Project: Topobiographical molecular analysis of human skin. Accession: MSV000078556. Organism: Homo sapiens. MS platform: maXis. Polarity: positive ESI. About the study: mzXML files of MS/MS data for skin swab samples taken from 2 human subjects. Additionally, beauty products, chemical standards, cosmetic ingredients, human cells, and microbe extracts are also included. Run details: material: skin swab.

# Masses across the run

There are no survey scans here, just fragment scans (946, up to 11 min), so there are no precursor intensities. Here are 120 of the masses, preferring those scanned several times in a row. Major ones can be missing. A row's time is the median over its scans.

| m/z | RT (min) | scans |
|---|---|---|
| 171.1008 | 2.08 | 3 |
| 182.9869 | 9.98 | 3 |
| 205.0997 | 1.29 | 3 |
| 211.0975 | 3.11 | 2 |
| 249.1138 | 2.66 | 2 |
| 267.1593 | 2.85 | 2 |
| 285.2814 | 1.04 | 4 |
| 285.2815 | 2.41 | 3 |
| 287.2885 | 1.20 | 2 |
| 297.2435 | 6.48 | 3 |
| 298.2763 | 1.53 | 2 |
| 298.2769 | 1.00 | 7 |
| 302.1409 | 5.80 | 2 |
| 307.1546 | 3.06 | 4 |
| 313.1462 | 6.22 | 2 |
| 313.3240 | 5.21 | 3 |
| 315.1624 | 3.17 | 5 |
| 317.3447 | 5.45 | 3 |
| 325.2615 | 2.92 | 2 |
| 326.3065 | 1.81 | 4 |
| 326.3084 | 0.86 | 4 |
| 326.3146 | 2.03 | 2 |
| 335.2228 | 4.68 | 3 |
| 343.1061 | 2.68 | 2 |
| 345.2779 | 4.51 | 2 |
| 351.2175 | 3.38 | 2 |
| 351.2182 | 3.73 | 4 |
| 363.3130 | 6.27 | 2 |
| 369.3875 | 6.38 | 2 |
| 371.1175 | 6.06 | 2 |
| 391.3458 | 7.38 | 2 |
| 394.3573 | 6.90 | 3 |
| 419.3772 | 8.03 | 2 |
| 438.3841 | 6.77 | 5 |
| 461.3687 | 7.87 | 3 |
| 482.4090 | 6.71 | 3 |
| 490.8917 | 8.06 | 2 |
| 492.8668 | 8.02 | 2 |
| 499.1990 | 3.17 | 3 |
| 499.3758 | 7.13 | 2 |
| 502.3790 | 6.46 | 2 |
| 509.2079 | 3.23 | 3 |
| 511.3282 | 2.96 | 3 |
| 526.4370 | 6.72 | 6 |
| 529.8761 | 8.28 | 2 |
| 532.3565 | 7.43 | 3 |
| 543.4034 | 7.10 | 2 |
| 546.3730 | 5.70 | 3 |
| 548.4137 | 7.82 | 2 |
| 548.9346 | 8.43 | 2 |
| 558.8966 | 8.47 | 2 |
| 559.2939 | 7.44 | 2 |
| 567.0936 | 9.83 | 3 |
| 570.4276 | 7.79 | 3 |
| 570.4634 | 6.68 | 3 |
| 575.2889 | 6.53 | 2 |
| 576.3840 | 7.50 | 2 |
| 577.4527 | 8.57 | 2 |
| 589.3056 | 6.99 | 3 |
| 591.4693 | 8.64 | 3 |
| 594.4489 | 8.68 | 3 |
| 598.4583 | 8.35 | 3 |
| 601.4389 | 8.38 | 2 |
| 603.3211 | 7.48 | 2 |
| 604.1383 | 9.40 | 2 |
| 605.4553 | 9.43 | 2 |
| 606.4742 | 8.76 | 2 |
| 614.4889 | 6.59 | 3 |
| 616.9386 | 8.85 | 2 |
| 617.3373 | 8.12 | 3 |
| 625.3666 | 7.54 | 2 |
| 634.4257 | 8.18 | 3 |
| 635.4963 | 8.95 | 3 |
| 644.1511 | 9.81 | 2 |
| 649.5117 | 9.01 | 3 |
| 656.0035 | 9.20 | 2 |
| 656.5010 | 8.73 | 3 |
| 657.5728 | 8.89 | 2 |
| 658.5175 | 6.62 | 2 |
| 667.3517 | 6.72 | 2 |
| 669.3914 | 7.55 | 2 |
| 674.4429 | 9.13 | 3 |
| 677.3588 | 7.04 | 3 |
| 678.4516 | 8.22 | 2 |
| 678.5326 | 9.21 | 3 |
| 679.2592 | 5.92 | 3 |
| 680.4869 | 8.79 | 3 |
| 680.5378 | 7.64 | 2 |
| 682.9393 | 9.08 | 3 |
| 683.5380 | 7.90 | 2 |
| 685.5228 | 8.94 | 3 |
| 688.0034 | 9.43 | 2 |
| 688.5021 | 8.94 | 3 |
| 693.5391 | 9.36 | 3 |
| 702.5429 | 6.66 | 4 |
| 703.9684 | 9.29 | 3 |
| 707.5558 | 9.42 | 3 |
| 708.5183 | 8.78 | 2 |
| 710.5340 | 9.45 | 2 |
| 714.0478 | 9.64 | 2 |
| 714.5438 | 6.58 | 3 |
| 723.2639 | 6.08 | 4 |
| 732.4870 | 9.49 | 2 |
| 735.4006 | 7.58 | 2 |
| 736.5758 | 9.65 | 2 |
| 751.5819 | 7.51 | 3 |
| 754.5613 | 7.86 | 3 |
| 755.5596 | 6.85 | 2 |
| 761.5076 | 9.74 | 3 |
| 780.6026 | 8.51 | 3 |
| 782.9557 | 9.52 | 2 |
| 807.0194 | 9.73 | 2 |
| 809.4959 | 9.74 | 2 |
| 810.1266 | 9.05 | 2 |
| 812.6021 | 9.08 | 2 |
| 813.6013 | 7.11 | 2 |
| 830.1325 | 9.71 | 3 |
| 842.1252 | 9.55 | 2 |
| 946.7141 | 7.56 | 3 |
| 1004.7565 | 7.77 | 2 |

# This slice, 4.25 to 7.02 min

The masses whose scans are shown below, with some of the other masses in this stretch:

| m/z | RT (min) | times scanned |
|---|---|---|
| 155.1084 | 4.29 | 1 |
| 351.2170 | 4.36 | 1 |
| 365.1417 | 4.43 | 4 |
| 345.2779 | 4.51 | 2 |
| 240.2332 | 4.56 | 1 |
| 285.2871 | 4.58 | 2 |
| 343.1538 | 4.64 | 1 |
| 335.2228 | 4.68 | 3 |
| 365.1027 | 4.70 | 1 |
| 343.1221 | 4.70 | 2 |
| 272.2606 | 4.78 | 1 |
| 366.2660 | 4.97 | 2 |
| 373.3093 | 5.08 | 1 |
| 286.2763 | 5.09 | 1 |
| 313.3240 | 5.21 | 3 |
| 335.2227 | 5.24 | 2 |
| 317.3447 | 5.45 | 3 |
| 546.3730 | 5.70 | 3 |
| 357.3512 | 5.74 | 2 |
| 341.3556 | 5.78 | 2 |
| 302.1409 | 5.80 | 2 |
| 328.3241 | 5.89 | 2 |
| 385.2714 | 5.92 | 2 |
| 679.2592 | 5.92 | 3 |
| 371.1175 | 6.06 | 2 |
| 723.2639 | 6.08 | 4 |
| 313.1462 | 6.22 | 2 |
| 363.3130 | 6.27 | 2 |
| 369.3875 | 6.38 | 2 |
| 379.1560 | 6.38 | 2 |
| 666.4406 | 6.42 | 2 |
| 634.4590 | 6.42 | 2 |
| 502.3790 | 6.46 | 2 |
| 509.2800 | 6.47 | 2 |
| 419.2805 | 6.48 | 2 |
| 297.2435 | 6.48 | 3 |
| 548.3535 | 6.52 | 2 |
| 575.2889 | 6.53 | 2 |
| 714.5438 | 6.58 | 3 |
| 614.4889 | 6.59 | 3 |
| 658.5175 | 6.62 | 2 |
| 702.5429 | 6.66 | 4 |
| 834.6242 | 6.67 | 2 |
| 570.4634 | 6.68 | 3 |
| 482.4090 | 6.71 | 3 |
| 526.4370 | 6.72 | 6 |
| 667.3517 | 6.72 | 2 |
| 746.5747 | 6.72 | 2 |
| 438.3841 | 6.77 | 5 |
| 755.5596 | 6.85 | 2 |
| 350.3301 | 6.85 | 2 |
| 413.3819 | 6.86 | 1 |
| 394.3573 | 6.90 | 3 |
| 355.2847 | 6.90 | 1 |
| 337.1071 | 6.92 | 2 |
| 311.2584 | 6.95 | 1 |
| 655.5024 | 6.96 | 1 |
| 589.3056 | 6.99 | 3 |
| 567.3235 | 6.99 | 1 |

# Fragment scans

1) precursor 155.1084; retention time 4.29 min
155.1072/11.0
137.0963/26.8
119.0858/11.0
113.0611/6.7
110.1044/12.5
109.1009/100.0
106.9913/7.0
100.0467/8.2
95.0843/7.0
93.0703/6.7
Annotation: Likely formula C9H14O2 ([M+H]+, ion C9H15O2+).
Fragment ions: m/z 93.0703 C7H9+; m/z 95.0843 C7H11+; m/z 109.1009 C8H13+; m/z 119.0858 C9H11+; m/z 137.0963 C9H13O+; m/z 155.1072 C9H15O2+ (precursor)

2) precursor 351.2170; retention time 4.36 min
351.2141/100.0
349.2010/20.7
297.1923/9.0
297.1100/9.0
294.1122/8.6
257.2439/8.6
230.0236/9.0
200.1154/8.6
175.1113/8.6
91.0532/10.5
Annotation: Ion formula probably C18H32NaO5+. This ion alone may not settle the call.

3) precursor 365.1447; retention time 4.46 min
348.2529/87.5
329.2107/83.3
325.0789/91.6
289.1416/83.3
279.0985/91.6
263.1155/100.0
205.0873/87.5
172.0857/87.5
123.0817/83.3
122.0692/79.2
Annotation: Ion formula probably C19H22N2NaO4+. This ion alone may not settle the call.

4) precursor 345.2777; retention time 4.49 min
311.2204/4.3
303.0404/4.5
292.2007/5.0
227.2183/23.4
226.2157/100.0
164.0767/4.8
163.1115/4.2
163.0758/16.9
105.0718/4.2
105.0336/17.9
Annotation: [M+H]+ of C18H36N2O4; probably CCCCCCCCCCCC(=O)NCCN(CCO)CC(=O)O or a near isomer.
Fragment ions: m/z 105.0336 C7H5O+; m/z 163.0758 C10H11O2+; m/z 163.1115 C11H15O+; m/z 226.2157 C14H28NO+

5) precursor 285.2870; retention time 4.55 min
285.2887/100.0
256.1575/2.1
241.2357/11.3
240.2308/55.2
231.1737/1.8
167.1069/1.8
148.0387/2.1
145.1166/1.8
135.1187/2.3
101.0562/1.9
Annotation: Ion formula probably C17H37N2O+. This scan alone may not settle the call.
Fragment ions: m/z 240.2308 C15H30NO+; m/z 285.2887 C17H37N2O+ (precursor)
Possible structures for C17H36N2O [M+H]+ (probability): N-[2-(dimethylamino)ethyl]tridecanamide, CCCCCCCCCCCCC(=O)NCCN(C)C, p=7%; N-[3-(Dimethylamino)propyl]dodecanamide, CCCCCCCCCCCC(=O)NCCCN(C)C, p=7%; N-[3-(ethylamino)propyl]dodecanamide, CCCCCCCCCCCC(=O)NCCCNCC, p=4%; none of these, p=82%

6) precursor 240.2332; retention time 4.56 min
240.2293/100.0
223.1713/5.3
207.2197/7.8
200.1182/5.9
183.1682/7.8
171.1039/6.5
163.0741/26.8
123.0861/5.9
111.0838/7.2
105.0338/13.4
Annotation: Ion formula probably C15H30NO+. Possibly formed in the source.

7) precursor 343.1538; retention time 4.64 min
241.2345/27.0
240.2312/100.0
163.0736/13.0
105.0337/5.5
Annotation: Ion formula probably C20H23O5+. Some main peaks are unassigned, so the spectrum may be mixed.

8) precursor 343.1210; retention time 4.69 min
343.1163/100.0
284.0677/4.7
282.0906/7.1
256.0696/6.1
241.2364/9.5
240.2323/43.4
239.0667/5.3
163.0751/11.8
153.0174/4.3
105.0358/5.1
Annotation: Reads as metal adduct ion.

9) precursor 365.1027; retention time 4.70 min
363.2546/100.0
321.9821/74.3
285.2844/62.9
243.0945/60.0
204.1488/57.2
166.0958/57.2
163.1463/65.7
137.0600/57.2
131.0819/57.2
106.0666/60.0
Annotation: Ion formula probably C19H18NaO6+. This scan alone may not settle the call.

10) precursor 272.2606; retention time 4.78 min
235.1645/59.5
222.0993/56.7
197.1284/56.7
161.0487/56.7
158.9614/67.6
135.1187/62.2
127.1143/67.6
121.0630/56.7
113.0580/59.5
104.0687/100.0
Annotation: Ion formula probably C16H34NO2+. This scan alone may not settle the call.

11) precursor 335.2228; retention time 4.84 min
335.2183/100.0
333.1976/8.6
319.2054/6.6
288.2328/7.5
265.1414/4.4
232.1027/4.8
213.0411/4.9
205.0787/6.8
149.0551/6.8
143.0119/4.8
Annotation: Ion formula probably C20H31O4+. This scan alone may not settle the call.

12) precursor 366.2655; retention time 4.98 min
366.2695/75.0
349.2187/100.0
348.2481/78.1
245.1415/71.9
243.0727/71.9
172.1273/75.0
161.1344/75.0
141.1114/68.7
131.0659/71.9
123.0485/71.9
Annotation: Ion formula probably C21H36NO4+. This scan alone may not settle the call.

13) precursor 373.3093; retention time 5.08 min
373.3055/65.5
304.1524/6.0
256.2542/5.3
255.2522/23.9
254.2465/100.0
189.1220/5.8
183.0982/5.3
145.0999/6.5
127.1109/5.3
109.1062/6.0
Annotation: [M+H]+ of C20H40N2O4; probably CCCCCCCCCCCCCC(=O)NCCN(CCO)CC(=O)O or a near isomer. This scan alone may not settle the call.
Fragment ions: m/z 127.1109 C8H15O+; m/z 145.0999 C11H13+; m/z 189.1220 C8H17N2O3+; m/z 254.2465 C16H32NO+; m/z 373.3055 C20H41N2O4+ (precursor)

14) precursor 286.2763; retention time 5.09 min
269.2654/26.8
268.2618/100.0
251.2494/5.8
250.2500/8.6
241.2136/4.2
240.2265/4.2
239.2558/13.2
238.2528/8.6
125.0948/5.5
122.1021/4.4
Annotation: Ion formula probably C17H36NO2+. This scan alone may not settle the call.
Fragment ions: m/z 125.0948 C8H13O+; m/z 238.2528 C16H32N+; m/z 241.2136 C15H29O2+; m/z 250.2500 C17H32N+; m/z 268.2618 C17H34NO+

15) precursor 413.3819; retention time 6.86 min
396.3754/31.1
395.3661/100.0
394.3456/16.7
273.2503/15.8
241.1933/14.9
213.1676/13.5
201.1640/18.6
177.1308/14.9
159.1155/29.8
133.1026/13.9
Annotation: Ion formula probably C29H49O+.
Fragment ions: m/z 159.1155 C12H15+; m/z 201.1640 C15H21+; m/z 241.1933 C18H25+; m/z 395.3661 C29H47+

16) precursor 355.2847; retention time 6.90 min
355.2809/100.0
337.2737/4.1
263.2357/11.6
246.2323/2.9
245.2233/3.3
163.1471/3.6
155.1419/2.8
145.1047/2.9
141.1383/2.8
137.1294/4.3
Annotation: Probably MG 18:2, C21H38O4, as [M+H]+.

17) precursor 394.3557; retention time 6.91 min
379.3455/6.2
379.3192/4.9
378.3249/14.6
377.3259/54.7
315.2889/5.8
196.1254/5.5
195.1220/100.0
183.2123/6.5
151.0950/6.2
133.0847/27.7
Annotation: Likely formula C21H44O5 ([M+NH4]+, ion C21H48NO5+).
Fragment ions: m/z 151.0950 C6H15O4+; m/z 195.1220 C8H19O5+; m/z 315.2889 C19H39O3+; m/z 377.3259 C21H45O5+
Possible structures for C21H44O5 [M+NH4]+ (probability): 2-[2-[2-(2-tridecoxyethoxy)ethoxy]ethoxy]ethanol, CCCCCCCCCCCCCOCCOCCOCCOCCO, p=10%; none of these, p=90%

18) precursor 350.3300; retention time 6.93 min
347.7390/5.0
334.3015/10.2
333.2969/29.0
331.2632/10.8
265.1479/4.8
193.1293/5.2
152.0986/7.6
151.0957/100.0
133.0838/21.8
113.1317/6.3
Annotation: Tentatively 2-[2-(2-tridecoxyethoxy)ethoxy]ethanol, CCCCCCCCCCCCCOCCOCCOCCO or a related isomer (C19H40O4, [M+NH4]+).
Fragment ions: m/z 113.1317 C8H17+; m/z 151.0957 C6H15O4+; m/z 333.2969 C19H41O4+
Possible structures for C19H40O4 [M+NH4]+ (probability): 2-[2-(2-tridecoxyethoxy)ethoxy]ethanol, CCCCCCCCCCCCCOCCOCCOCCO, p=22%; none of these, p=78%

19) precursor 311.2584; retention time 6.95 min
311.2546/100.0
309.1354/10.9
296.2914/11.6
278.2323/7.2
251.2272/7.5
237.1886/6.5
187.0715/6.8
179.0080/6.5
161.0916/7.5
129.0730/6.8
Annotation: Ion formula probably C19H35O3+. This scan alone may not settle the call.

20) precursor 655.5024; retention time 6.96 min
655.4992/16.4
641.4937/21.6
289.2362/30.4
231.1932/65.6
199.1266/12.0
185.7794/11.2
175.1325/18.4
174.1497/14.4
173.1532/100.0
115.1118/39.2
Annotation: Likely formula C34H70O11 ([M+H]+, ion C34H71O11+). Class: Organooxygen compounds. This scan alone may not settle the call.
Fragment ions: m/z 115.1118 C7H15O+; m/z 173.1532 C10H21O2+; m/z 175.1325 C9H19O3+; m/z 231.1932 C13H27O3+; m/z 289.2362 C16H33O4+; m/z 655.4992 C34H71O11+ (precursor)
Possible structures for C34H70O11 [M+H]+ (probability): CCCCOC(C)COC(C)COC(C)COC(C)COC(C)COC(C)COC(C)COC(C)COC(C)COC(C)CO, p=19%; CCCCOCC(C)OCC(C)OCC(C)OCC(C)OCC(C)OCC(C)OCC(C)OCC(C)OCC(C)OCC(C)O (in silico), p=5%; none of these, p=76%

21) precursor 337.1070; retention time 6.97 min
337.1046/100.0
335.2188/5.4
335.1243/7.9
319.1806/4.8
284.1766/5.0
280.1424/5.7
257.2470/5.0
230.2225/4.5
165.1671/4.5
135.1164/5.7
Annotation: Ion formula probably C18H18NaO5+. This ion alone may not settle the call.

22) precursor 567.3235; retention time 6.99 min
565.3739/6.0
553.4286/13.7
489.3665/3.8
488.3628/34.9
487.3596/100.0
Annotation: Tentatively CCCCCCCCCCCCCOCCOCCOCCOCCOCCOCCOS(=O)(=O)O or a related isomer (C25H52O10S, [M+Na]+).
Fragment ions: m/z 487.3596 C25H52NaO7+

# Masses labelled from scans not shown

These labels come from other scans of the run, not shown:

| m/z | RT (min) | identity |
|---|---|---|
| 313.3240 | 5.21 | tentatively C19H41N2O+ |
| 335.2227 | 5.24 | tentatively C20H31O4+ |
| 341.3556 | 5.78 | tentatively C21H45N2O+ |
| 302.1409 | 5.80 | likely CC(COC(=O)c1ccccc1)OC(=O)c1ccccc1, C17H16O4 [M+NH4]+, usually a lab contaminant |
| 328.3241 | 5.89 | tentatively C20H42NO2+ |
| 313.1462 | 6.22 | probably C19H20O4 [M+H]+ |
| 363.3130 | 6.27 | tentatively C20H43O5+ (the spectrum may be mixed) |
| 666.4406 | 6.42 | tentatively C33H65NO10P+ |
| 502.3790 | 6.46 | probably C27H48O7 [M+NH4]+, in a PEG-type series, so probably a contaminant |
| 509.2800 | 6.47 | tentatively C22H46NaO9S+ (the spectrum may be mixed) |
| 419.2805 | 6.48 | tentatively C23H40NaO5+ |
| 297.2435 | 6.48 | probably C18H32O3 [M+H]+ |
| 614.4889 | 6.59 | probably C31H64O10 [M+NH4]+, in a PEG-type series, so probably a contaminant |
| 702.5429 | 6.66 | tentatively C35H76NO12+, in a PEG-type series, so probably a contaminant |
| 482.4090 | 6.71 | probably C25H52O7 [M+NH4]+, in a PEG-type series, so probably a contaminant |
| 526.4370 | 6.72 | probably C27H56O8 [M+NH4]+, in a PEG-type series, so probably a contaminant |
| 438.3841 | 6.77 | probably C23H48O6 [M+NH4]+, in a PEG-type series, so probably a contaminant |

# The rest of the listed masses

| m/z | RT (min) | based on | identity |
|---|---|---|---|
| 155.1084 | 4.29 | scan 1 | probably C9H14O2 [M+H]+ |
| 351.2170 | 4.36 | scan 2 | tentatively C18H32NaO5+ |
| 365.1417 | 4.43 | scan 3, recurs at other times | tentatively C19H22N2NaO4+ (perhaps background, or a peak's tail) |
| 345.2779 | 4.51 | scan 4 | likely CCCCCCCCCCCC(=O)NCCN(CCO)CC(=O)O or an isomer, C18H36N2O4 [M+H]+, usually a lab contaminant |
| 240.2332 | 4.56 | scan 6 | tentatively C15H30NO+ |
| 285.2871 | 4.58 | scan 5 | tentatively C17H37N2O+ |
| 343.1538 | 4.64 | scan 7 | tentatively C20H23O5+ (the spectrum may be mixed) |
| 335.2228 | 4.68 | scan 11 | tentatively C20H31O4+ |
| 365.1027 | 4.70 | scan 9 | tentatively C19H18NaO6+ |
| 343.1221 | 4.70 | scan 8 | probably a metal adduct ion |
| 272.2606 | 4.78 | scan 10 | tentatively C16H34NO2+ |
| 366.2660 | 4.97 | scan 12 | tentatively C21H36NO4+ |
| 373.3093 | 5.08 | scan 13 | likely CCCCCCCCCCCCCC(=O)NCCN(CCO)CC(=O)O or an isomer, C20H40N2O4 [M+H]+, usually a lab contaminant |
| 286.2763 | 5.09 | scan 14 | tentatively C17H36NO2+ |
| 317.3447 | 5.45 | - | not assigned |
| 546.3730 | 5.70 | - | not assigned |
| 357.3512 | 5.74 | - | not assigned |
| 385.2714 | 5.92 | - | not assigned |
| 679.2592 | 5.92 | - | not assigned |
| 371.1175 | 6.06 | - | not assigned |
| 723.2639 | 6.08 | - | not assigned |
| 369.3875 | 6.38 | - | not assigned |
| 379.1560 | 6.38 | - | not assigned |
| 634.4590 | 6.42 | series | likely an ethoxylated polymer, one of a series 44.026 Da apart in neutral mass |
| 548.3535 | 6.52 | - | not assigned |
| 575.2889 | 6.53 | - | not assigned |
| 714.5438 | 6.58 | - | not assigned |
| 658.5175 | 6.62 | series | likely an ethoxylated polymer, one of a series 44.026 Da apart in neutral mass |
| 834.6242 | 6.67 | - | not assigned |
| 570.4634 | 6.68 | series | likely an ethoxylated polymer, one of a series 44.026 Da apart in neutral mass |
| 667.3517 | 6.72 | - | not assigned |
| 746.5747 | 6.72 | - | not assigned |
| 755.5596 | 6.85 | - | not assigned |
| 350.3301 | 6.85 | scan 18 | tentatively 2-[2-(2-tridecoxyethoxy)ethoxy]ethanol or an isomer, C19H40O4 [M+NH4]+, usually a lab contaminant |
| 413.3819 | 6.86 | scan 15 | tentatively C29H49O+ |
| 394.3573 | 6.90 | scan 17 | probably C21H44O5 [M+NH4]+, in a PEG-type series, so probably a contaminant |
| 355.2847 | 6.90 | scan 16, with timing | likely MG 18:2, C21H38O4 [M+H]+, though it may just be [M+Na]+ of the molecule that gives 350.3301 (tentatively 2-[2-(2-tridecoxyethoxy)ethoxy]ethanol or an isomer), usually a lab contaminant |
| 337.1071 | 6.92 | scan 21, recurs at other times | tentatively C18H18NaO5+ (perhaps background, or a peak's tail) |
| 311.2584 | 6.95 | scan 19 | tentatively C19H35O3+ |
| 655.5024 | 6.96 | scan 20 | probably C34H70O11 [M+H]+ |
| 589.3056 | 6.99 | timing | probably [M+2Na-H]+ of the molecule that gives 567.3235 (tentatively CCCCCCCCCCCCCOCCOCCOCCOCCOCCOCCOS(=O)(=O)O or an isomer), usually a lab contaminant |
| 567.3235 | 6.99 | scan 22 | tentatively CCCCCCCCCCCCCOCCOCCOCCOCCOCCOCCOS(=O)(=O)O or an isomer, C25H52O10S [M+Na]+, usually a lab contaminant |

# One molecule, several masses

- At 6.99 min, 2 masses probably come from one molecule, tentatively CCCCCCCCCCCCCOCCOCCOCCOCCOCCOCCOS(=O)(=O)O or an isomer (C25H52O10S), usually a lab contaminant: 567.3235 [M+Na]+ and 589.3056 [M+2Na-H]+.